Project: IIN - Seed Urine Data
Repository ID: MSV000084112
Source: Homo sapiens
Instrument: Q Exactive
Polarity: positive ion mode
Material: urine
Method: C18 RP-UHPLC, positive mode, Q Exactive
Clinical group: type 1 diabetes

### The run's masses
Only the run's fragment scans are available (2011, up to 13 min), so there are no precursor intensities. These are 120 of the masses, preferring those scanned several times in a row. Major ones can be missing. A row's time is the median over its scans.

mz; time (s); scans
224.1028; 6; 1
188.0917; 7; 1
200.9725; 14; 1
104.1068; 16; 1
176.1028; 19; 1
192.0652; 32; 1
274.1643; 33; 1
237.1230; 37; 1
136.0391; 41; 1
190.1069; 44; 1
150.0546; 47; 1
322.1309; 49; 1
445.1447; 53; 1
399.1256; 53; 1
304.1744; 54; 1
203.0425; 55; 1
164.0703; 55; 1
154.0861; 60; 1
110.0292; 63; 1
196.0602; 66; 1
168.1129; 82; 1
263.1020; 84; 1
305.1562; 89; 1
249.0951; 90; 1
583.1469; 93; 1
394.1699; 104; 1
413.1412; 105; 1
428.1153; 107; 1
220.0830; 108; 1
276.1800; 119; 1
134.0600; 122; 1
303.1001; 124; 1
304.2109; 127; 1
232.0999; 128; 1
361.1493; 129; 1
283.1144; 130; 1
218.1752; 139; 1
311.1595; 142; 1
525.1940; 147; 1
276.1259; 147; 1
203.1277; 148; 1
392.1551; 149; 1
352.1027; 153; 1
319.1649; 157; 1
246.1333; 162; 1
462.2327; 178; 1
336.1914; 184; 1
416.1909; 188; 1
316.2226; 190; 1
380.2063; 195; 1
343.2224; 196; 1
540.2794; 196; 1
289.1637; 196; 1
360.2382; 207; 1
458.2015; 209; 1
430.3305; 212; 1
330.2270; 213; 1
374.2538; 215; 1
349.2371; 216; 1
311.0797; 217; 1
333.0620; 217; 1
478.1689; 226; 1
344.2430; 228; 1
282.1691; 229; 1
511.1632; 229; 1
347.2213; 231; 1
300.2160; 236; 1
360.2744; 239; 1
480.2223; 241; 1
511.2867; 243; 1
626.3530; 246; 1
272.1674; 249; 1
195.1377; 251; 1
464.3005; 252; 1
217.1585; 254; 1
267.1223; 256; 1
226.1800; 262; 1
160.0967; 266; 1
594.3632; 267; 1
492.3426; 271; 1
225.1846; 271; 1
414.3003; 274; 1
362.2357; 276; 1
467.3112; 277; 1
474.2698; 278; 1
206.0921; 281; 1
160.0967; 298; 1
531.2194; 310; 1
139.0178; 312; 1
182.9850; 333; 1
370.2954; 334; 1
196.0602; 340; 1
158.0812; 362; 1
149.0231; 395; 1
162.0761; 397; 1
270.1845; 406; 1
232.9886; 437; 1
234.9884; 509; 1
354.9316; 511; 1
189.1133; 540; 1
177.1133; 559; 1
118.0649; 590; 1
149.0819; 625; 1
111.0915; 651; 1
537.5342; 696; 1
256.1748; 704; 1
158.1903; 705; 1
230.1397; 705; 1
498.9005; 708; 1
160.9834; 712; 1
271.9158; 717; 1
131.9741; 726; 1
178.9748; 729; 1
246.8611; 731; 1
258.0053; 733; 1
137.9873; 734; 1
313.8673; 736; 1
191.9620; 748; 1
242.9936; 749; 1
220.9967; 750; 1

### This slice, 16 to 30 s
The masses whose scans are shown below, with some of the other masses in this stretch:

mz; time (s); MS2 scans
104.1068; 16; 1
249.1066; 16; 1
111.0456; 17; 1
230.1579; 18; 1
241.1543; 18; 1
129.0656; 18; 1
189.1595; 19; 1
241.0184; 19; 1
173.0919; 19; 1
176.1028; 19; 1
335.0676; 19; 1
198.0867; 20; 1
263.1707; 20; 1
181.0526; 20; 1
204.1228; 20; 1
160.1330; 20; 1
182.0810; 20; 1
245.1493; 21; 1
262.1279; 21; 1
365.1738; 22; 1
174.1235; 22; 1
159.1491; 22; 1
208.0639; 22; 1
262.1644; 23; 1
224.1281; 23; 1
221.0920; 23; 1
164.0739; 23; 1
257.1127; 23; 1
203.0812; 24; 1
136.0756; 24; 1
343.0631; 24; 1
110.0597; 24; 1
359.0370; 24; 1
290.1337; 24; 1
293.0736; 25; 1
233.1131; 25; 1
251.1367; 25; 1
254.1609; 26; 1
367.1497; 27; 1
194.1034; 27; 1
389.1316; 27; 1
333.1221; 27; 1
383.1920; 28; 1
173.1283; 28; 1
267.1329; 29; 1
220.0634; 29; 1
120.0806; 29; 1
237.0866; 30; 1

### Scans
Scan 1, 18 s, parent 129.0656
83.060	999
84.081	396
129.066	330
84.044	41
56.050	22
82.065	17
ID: Composition C5H9N2O2+; not identified further. Likely class: Carboxylic acids and derivatives.
Peak assignments: m/z 83.060 C4H7N2+ | m/z 84.044 C4H6NO+ | m/z 129.066 C5H9N2O2+ (precursor)

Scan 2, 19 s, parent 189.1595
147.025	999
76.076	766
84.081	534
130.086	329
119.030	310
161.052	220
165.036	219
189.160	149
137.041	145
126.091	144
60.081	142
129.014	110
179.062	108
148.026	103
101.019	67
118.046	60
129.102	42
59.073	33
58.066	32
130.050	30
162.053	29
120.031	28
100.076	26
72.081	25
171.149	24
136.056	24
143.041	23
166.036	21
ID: Composition C9H21N2O2+; not identified further. A better scan would help confirm this. Some main peaks are unassigned, so the spectrum may be mixed.

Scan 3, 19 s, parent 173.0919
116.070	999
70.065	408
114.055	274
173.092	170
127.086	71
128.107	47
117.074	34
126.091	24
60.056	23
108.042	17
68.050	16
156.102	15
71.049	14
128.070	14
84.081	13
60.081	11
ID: [M+H]+ of C7H12N2O3: Glycyl-L-proline, NCC(=O)N1CCCC1C(=O)O, or an isomer much like it.
Peak assignments: m/z 70.065 C4H8N+ | m/z 114.055 C5H8NO2+ | m/z 116.070 C5H10NO2+ | m/z 127.086 C6H11N2O+ | m/z 173.092 C7H13N2O3+ (precursor)

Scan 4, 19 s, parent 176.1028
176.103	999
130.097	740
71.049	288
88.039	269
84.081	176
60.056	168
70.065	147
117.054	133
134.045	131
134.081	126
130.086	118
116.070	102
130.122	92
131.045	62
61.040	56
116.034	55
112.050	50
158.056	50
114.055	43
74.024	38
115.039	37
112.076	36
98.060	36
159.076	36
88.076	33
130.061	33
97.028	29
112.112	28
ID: C6H14N3O3+; most likely C6H13N3O3 as [M+H]+. No structure assigned.
Possible structures for C6H13N3O3 [M+H]+ (probability): 5-Guanidino-2-hydroxypentanoic acid, N=C(N)NCCCC(O)C(=O)O (0.35) | something else (0.65)
Peak assignments: m/z 70.065 C4H8N+ | m/z 71.049 C4H7O+ | m/z 74.024 C2H4NO2+ | m/z 84.081 C5H10N+ | m/z 88.039 C3H6NO2+ | m/z 88.076 C4H10NO+ | m/z 98.060 C5H8NO+ | m/z 112.050 C4H6N3O+ | m/z 114.055 C5H8NO2+ | m/z 115.039 C5H7O3+ | m/z 116.034 C4H6NO3+ | m/z 116.070 C5H10NO2+ | m/z 117.054 C5H9O3+ | m/z 130.061 C4H8N3O2+ | m/z 130.097 C5H12N3O+ | m/z 131.045 C4H7N2O3+ | m/z 134.081 C5H12NO3+ | m/z 159.076 C6H11N2O3+ | m/z 176.103 C6H14N3O3+ (precursor)

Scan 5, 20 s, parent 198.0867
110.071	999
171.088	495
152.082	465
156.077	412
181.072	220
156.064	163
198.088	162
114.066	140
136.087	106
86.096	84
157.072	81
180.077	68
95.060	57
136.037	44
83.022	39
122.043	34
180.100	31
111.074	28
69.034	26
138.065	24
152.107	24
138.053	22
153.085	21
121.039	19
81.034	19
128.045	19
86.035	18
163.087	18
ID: C8H11N3O3, seen as [M+H]+. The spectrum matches N-Acetylhistidine, OC(=O)C(Cc1c[nH]cn1)NC(C)=O (MSI level 2).
Peak assignments: m/z 86.096 C5H12N+ | m/z 95.060 C5H7N2+ | m/z 110.071 C5H8N3+ histidine immonium | m/z 114.066 C4H8N3O+ | m/z 121.039 C6H5N2O+ | m/z 128.045 C4H6N3O2+ | m/z 136.087 C7H10N3+ | m/z 138.065 C6H8N3O+ | m/z 152.082 C7H10N3O+ | m/z 156.077 C6H10N3O2+ | m/z 180.077 C8H10N3O2+ | m/z 198.088 C8H12N3O3+ (precursor)

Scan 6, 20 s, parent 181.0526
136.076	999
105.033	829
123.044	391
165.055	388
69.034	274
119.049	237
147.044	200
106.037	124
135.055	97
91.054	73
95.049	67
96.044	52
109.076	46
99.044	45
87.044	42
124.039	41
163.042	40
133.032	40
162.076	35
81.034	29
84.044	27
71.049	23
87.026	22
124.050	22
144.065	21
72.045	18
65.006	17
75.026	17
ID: Tentative composition C6H13O4S+. This spectrum alone may not be enough to confirm it. Some main peaks are unassigned, so the spectrum may be mixed.

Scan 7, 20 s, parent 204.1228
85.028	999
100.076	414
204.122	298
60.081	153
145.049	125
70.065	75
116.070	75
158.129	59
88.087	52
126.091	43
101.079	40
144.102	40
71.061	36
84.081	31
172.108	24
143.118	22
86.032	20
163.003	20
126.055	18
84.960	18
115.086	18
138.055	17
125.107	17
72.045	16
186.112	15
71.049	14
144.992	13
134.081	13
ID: Composition C9H18NO4+; not identified further.
Peak assignments: m/z 60.081 C3H10N+ | m/z 70.065 C4H8N+ | m/z 85.028 C4H5O2+ | m/z 100.076 C5H10NO+ | m/z 116.070 C5H10NO2+ | m/z 126.091 C7H12NO+ | m/z 144.102 C7H14NO2+ | m/z 145.049 C6H9O4+ | m/z 204.122 C9H18NO4+ (precursor)

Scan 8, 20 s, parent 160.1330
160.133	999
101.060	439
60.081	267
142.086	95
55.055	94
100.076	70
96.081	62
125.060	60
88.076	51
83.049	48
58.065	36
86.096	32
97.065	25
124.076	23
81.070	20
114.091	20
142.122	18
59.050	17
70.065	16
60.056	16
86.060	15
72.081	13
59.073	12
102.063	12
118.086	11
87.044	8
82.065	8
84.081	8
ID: Composition C8H18NO2+; not identified further. Likely class: Carboxylic acids and derivatives.
Peak assignments: m/z 55.055 C4H7+ | m/z 58.065 C3H8N+ | m/z 60.081 C3H10N+ | m/z 81.070 C6H9+ | m/z 83.049 C5H7O+ | m/z 86.096 C5H12N+ | m/z 88.076 C4H10NO+ | m/z 96.081 C6H10N+ | m/z 97.065 C6H9O+ | m/z 100.076 C5H10NO+ | m/z 101.060 C5H9O2+ | m/z 114.091 C6H12NO+ | m/z 142.122 C8H16NO+ | m/z 160.133 C8H18NO2+ (precursor)

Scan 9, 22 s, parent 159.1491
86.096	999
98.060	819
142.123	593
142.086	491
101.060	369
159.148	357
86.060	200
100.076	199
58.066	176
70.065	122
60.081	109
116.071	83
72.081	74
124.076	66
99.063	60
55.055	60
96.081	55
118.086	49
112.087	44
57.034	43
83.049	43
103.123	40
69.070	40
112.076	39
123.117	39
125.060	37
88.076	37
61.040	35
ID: C8H19N2O+; most likely C8H18N2O as [M+H]+. No structure assigned.
Possible structures for C8H18N2O [M+H]+ (probability): C3:0 Cadaverine, CCC(=O)NCCCCCN (0.22) | something else (0.78)
Peak assignments: m/z 55.055 C4H7+ | m/z 57.034 C3H5O+ | m/z 58.066 C3H8N+ | m/z 60.081 C3H10N+ | m/z 69.070 C5H9+ | m/z 70.065 C4H8N+ | m/z 72.081 C4H10N+ | m/z 83.049 C5H7O+ | m/z 86.060 C4H8NO+ | m/z 86.096 C5H12N+ | m/z 96.081 C6H10N+ | m/z 100.076 C5H10NO+ | m/z 103.123 C5H15N2+ | m/z 142.123 C8H16NO+ | m/z 159.148 C8H19N2O+ (precursor)

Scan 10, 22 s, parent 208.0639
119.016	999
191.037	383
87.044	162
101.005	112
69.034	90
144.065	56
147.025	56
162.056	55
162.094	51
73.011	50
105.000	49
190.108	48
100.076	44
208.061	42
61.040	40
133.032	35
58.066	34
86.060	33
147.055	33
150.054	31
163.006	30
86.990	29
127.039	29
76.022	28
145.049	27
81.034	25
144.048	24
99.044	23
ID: Composition C7H14NO4S+; not identified further.
Peak assignments: m/z 69.034 C4H5O+ | m/z 73.011 C3H5S+ | m/z 87.044 C4H7O2+ | m/z 100.076 C5H10NO+ | m/z 101.005 C4H5OS+ | m/z 105.000 C3H5O2S+ | m/z 119.016 C4H7O2S+ | m/z 144.065 C6H10NO3+ | m/z 191.037 C7H11O4S+

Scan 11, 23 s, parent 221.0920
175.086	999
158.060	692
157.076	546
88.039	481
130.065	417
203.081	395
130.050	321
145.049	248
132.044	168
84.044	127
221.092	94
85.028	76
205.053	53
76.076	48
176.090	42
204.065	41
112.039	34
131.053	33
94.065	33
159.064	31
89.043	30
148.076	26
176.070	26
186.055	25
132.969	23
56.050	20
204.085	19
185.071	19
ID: C11H13N2O3+; most likely C11H12N2O3 as [M+H]+. No structure assigned.
Possible structures for C11H12N2O3 [M+H]+ (probability): Oxindolylalanine, NC(CC1C(=O)Nc2ccccc21)C(=O)O (0.33) | O=C(O)C1CC2(O)c3ccccc3NC2N1 (0.12) | O=CC1CC2(O)c3ccccc3NC2(O)N1 (0.05) | something else (0.50)
Peak assignments: m/z 84.044 C4H6NO+ | m/z 85.028 C4H5O2+ | m/z 88.039 C3H6NO2+ | m/z 130.050 C5H8NO3+ | m/z 130.065 C9H8N+ | m/z 132.044 C8H6NO+ | m/z 157.076 C10H9N2+ | m/z 158.060 C10H8NO+ | m/z 175.086 C10H11N2O+ | m/z 203.081 C11H11N2O2+ | m/z 204.065 C11H10NO3+ | m/z 221.092 C11H13N2O3+ (precursor)

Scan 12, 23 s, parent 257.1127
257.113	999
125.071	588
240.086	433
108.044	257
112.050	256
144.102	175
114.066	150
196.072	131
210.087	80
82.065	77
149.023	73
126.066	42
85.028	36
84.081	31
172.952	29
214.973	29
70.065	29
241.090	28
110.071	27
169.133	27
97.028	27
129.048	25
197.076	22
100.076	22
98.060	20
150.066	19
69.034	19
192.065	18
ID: C11H17N2O5+; most likely C11H16N2O5 as [M+H]+. No structure assigned.
Possible structures for C11H16N2O5 [M+H]+ (probability): 1-(beta-Ribofuranosyl)-1,4-dihydronicotinamide, NC(=O)C1=CN(C2OC(CO)C(O)C2O)C=CC1 (0.45) | something else (0.55)
Peak assignments: m/z 70.065 C4H8N+ | m/z 82.065 C5H8N+ | m/z 84.081 C5H10N+ | m/z 85.028 C4H5O2+ | m/z 97.028 C5H5O2+ | m/z 108.044 C6H6NO+ | m/z 125.071 C6H9N2O+ | m/z 144.102 C7H14NO2+ | m/z 149.023 C8H5O3+ | m/z 169.133 C9H17N2O+ | m/z 240.086 C11H14NO5+ | m/z 257.113 C11H17N2O5+ (precursor)

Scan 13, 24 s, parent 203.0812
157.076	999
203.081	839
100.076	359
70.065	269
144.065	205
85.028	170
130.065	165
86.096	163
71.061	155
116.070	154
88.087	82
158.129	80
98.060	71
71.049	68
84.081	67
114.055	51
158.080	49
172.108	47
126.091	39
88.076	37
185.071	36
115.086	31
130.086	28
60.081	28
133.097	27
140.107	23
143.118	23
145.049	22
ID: Composition C11H11N2O2+; not identified further.
Peak assignments: m/z 71.049 C4H7O+ | m/z 71.061 C3H7N2+ | m/z 85.028 C4H5O2+ | m/z 98.060 C5H8NO+ | m/z 114.055 C5H8NO2+ | m/z 130.065 C9H8N+ | m/z 157.076 C10H9N2+ | m/z 203.081 C11H11N2O2+ (precursor)

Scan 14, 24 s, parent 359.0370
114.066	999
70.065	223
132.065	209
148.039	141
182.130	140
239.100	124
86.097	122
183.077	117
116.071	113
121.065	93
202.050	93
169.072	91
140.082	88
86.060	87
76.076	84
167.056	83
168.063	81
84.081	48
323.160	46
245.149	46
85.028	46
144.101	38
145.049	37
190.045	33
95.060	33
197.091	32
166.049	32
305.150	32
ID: Small ions: 140.082 C6H10N3O+, 132.065 C5H10NO3+, 121.065 C8H9O+, 116.071 C5H10NO2+, 114.066 C4H8N3O+, 86.097 C5H12N+, 86.060 C4H8NO+, 76.076 C3H10NO+, 70.065 C4H8N+.

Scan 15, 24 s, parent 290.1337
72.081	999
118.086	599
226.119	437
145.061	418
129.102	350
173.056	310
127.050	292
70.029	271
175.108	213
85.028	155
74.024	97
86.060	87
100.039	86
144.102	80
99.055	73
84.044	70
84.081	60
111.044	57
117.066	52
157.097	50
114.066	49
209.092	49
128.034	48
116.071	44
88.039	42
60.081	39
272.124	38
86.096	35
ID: C11H20N3O6+; most likely C11H19N3O6 as [M+H]+. No structure assigned.
Possible structures for C11H19N3O6 [M+H]+ (probability): Asp-Gly-Val, CC(C)C(NC(=O)CNC(=O)C(N)CC(=O)O)C(=O)O (0.08) | CC(C)C(NC(=O)CNC(=O)CC(N)C(=O)O)C(=O)O (in silico) (0.03) | something else (0.89)
Peak assignments: m/z 70.029 C3H4NO+ | m/z 72.081 C4H10N+ | m/z 74.024 C2H4NO2+ | m/z 84.044 C4H6NO+ | m/z 84.081 C5H10N+ | m/z 85.028 C4H5O2+ | m/z 86.060 C4H8NO+ | m/z 88.039 C3H6NO2+ | m/z 99.055 C4H7N2O+ | m/z 100.039 C4H6NO2+ | m/z 111.044 C6H7O2+ | m/z 114.066 C4H8N3O+ | m/z 116.071 C5H10NO2+ | m/z 117.066 C4H9N2O2+ | m/z 118.086 C5H12NO2+ | m/z 127.050 C5H7N2O2+ | m/z 128.034 C5H6NO3+ | m/z 129.102 C6H13N2O+ | m/z 144.102 C7H14NO2+ | m/z 145.061 C5H9N2O3+ | m/z 157.097 C7H13N2O2+ | m/z 173.056 C6H9N2O4+ | m/z 175.108 C7H15N2O3+ | m/z 209.092 C10H13N2O3+ | m/z 226.119 C10H16N3O3+

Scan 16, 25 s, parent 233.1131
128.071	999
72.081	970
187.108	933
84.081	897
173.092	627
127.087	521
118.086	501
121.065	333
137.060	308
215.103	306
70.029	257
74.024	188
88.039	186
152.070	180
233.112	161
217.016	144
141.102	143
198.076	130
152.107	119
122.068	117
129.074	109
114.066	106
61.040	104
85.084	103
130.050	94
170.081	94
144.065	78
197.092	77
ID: C9H17N2O5+; most likely C9H16N2O5 as [M+H]+. No structure assigned.
Peak assignments: m/z 70.029 C3H4NO+ | m/z 72.081 C4H10N+ | m/z 74.024 C2H4NO2+ | m/z 84.081 C5H10N+ | m/z 88.039 C3H6NO2+ | m/z 118.086 C5H12NO2+ | m/z 121.065 C8H9O+ | m/z 127.087 C6H11N2O+ | m/z 128.071 C6H10NO2+ | m/z 130.050 C5H8NO3+ | m/z 137.060 C8H9O2+ | m/z 141.102 C7H13N2O+ | m/z 144.065 C6H10NO3+ | m/z 152.070 C8H10NO2+ | m/z 170.081 C8H12NO3+ | m/z 173.092 C7H13N2O3+ | m/z 187.108 C8H15N2O3+ | m/z 197.092 C9H13N2O3+ | m/z 198.076 C9H12NO4+ | m/z 215.103 C9H15N2O4+ | m/z 233.112 C9H17N2O5+ (precursor)

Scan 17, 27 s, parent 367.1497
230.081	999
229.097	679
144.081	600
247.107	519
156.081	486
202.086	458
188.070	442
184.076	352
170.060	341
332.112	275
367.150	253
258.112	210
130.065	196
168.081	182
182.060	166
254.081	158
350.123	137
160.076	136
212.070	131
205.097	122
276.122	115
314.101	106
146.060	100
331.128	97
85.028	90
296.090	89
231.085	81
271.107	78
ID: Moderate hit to 1-beta-D-Glucopyranosyl-L-tryptophan, NC(Cc1cn(C2OC(CO)C(O)C(O)C2O)c2ccccc12)C(=O)O; C17H22N2O7 as [M+H]+. The formula is firmer than the structure.
Peak assignments: m/z 85.028 C4H5O2+ | m/z 130.065 C9H8N+ | m/z 144.081 C10H10N+ | m/z 146.060 C9H8NO+ | m/z 156.081 C11H10N+ | m/z 160.076 C10H10NO+ | m/z 168.081 C12H10N+ | m/z 170.060 C11H8NO+ | m/z 182.060 C12H8NO+ | m/z 184.076 C12H10NO+ | m/z 188.070 C11H10NO2+ | m/z 202.086 C12H12NO2+ | m/z 229.097 C13H13N2O2+ | m/z 230.081 C13H12NO3+ | m/z 258.112 C15H16NO3+ | m/z 276.122 C15H18NO4+ | m/z 314.101 C17H16NO5+ | m/z 332.112 C17H18NO6+ | m/z 367.150 C17H23N2O7+ (precursor)

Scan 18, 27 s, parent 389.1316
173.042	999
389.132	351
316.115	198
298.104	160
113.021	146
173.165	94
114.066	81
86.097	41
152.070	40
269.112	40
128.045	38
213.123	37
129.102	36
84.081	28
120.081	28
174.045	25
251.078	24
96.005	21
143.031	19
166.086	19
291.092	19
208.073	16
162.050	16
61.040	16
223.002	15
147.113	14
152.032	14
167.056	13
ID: Elutes with scan 17, and together they fit one molecule, C17H22N2O7, as [M+H]+ there and [M+Na]+ here. The ion is then C17H22N2NaO7+.
Possible structures for C17H22N2O7 [M+Na]+ (probability): O=C(O)C1Cc2c([nH]c3ccccc23)C(C(O)C(O)C(O)C(O)CO)N1 (0.49) | Tryptophan 2-C-mannoside, NC(Cc1c(C2OC(CO)C(O)C(O)C2O)[nH]c2ccccc12)C(=O)O (0.15) | CCC(O)C(O)(O)C(O)(O)C1NC(C(=O)O)Cc2c1[nH]c1ccccc21 (0.04) | something else (0.32)
Peak assignments: m/z 86.097 C5H12N+ | m/z 113.021 C3H6NaO3+ | m/z 173.042 C5H10NaO5+ | m/z 298.104 C15H17NNaO4+ | m/z 316.115 C15H19NNaO5+ | m/z 389.132 C17H22N2NaO7+ (precursor)

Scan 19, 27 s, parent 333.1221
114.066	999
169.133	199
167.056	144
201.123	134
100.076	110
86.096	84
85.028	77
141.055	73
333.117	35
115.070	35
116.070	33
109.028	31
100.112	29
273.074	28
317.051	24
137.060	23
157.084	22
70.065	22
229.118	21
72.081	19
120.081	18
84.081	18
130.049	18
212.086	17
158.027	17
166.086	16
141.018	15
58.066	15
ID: Small ions: 141.055 C7H9O3+, 114.066 C4H8N3O+, 100.076 C5H10NO+, 86.096 C5H12N+, 85.028 C4H5O2+. Ranked ion formulas (unconfirmed): C12H21N4O5S+ 0.09.

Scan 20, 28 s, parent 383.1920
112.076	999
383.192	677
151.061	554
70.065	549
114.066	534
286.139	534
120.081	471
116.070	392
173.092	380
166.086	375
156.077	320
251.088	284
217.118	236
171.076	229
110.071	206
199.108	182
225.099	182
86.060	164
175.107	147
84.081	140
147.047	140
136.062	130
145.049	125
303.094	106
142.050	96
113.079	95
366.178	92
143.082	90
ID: Small ions: 173.092 C7H13N2O3+, 171.076 C7H11N2O3+, 156.077 C6H10N3O2+, 151.061 C6H7N4O+, 143.082 C6H11N2O2+, 142.050 C6H8NO3+, 136.062 C5H6N5+, 120.081 C8H10N+, 116.070 C5H10NO2+, 114.066 C4H8N3O+, 112.076 C6H10NO+, 110.071 C5H8N3+, 86.060 C4H8NO+, 84.081 C5H10N+, 70.065 C4H8N+. Ranked ion formulas (unconfirmed): C17H27N4O6+ 0.23.

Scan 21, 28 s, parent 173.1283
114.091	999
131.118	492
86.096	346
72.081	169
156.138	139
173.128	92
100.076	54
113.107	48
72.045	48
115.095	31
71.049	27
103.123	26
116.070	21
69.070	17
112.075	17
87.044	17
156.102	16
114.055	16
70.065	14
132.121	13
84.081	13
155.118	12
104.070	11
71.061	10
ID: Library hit: N-(4-acetamidobutyl)acetamide; C8H16N2O2; [M+H]+; CC(=O)NCCCCNC(C)=O.
Peak assignments: m/z 69.070 C5H9+ | m/z 70.065 C4H8N+ | m/z 71.049 C4H7O+ | m/z 72.045 C3H6NO+ | m/z 72.081 C4H10N+ | m/z 84.081 C5H10N+ | m/z 86.096 C5H12N+ | m/z 100.076 C5H10NO+ (piece *CCCNC(C)=O) | m/z 103.123 C5H15N2+ | m/z 112.075 C6H10NO+ | m/z 113.107 C6H13N2+ | m/z 114.091 C6H12NO+ (piece *CCCCNC(C)=O) | m/z 131.118 C6H15N2O+ | m/z 155.118 C8H15N2O+ | m/z 173.128 C8H17N2O2+ (precursor)

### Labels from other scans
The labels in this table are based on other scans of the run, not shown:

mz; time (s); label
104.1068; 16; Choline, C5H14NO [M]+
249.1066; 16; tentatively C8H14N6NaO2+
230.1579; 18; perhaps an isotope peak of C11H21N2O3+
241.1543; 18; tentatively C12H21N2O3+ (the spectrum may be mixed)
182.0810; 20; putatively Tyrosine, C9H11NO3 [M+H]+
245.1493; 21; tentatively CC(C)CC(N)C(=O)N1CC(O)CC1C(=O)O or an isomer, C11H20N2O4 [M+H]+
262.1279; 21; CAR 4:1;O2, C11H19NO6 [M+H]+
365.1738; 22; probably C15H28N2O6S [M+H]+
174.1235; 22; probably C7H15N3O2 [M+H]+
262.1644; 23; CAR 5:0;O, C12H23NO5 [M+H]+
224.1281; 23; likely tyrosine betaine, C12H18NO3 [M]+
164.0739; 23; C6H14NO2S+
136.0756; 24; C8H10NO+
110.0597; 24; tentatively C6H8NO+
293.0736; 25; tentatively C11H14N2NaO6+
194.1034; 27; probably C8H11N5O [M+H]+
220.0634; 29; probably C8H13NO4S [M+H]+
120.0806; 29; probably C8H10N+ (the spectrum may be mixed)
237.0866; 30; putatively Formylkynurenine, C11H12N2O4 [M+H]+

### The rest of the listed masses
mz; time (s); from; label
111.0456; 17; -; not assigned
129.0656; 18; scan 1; C5H9N2O2+
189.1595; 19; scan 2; probably C9H21N2O2+ (the spectrum may be mixed)
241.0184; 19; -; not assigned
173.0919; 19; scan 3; Glycyl-L-proline or an isomer, C7H12N2O3 [M+H]+
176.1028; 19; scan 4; probably C6H13N3O3 [M+H]+
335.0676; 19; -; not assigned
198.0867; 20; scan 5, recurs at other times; putatively N-Acetylhistidine, C8H11N3O3 [M+H]+ (perhaps background, or a peak's tail)
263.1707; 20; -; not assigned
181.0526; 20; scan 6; tentatively C6H13O4S+ (the spectrum may be mixed)
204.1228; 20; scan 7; C9H18NO4+
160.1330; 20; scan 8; C8H18NO2+
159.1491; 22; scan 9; probably C8H18N2O [M+H]+
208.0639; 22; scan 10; C7H14NO4S+
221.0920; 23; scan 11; probably C11H12N2O3 [M+H]+
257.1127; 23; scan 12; probably C11H16N2O5 [M+H]+
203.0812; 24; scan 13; C11H11N2O2+
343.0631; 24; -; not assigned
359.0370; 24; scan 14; not assigned
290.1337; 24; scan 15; probably C11H19N3O6 [M+H]+
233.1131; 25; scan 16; probably C9H16N2O5 [M+H]+
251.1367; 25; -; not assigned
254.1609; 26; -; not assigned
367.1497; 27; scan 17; tentatively 1-beta-D-Glucopyranosyl-L-tryptophan or an isomer, C17H22N2O7 [M+H]+
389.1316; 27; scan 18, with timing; probably [M+Na]+ of the molecule that gives 367.1497 (tentatively 1-beta-D-Glucopyranosyl-L-tryptophan or an isomer)
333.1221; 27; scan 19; not assigned
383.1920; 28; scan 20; not assigned
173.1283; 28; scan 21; putatively N-(4-acetamidobutyl)acetamide, C8H16N2O2 [M+H]+
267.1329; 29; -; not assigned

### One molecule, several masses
- At 27 s, 2 masses probably come from one molecule, tentatively 1-beta-D-Glucopyranosyl-L-tryptophan or an isomer (C17H22N2O7): 367.1497 [M+H]+ and 389.1316 [M+Na]+.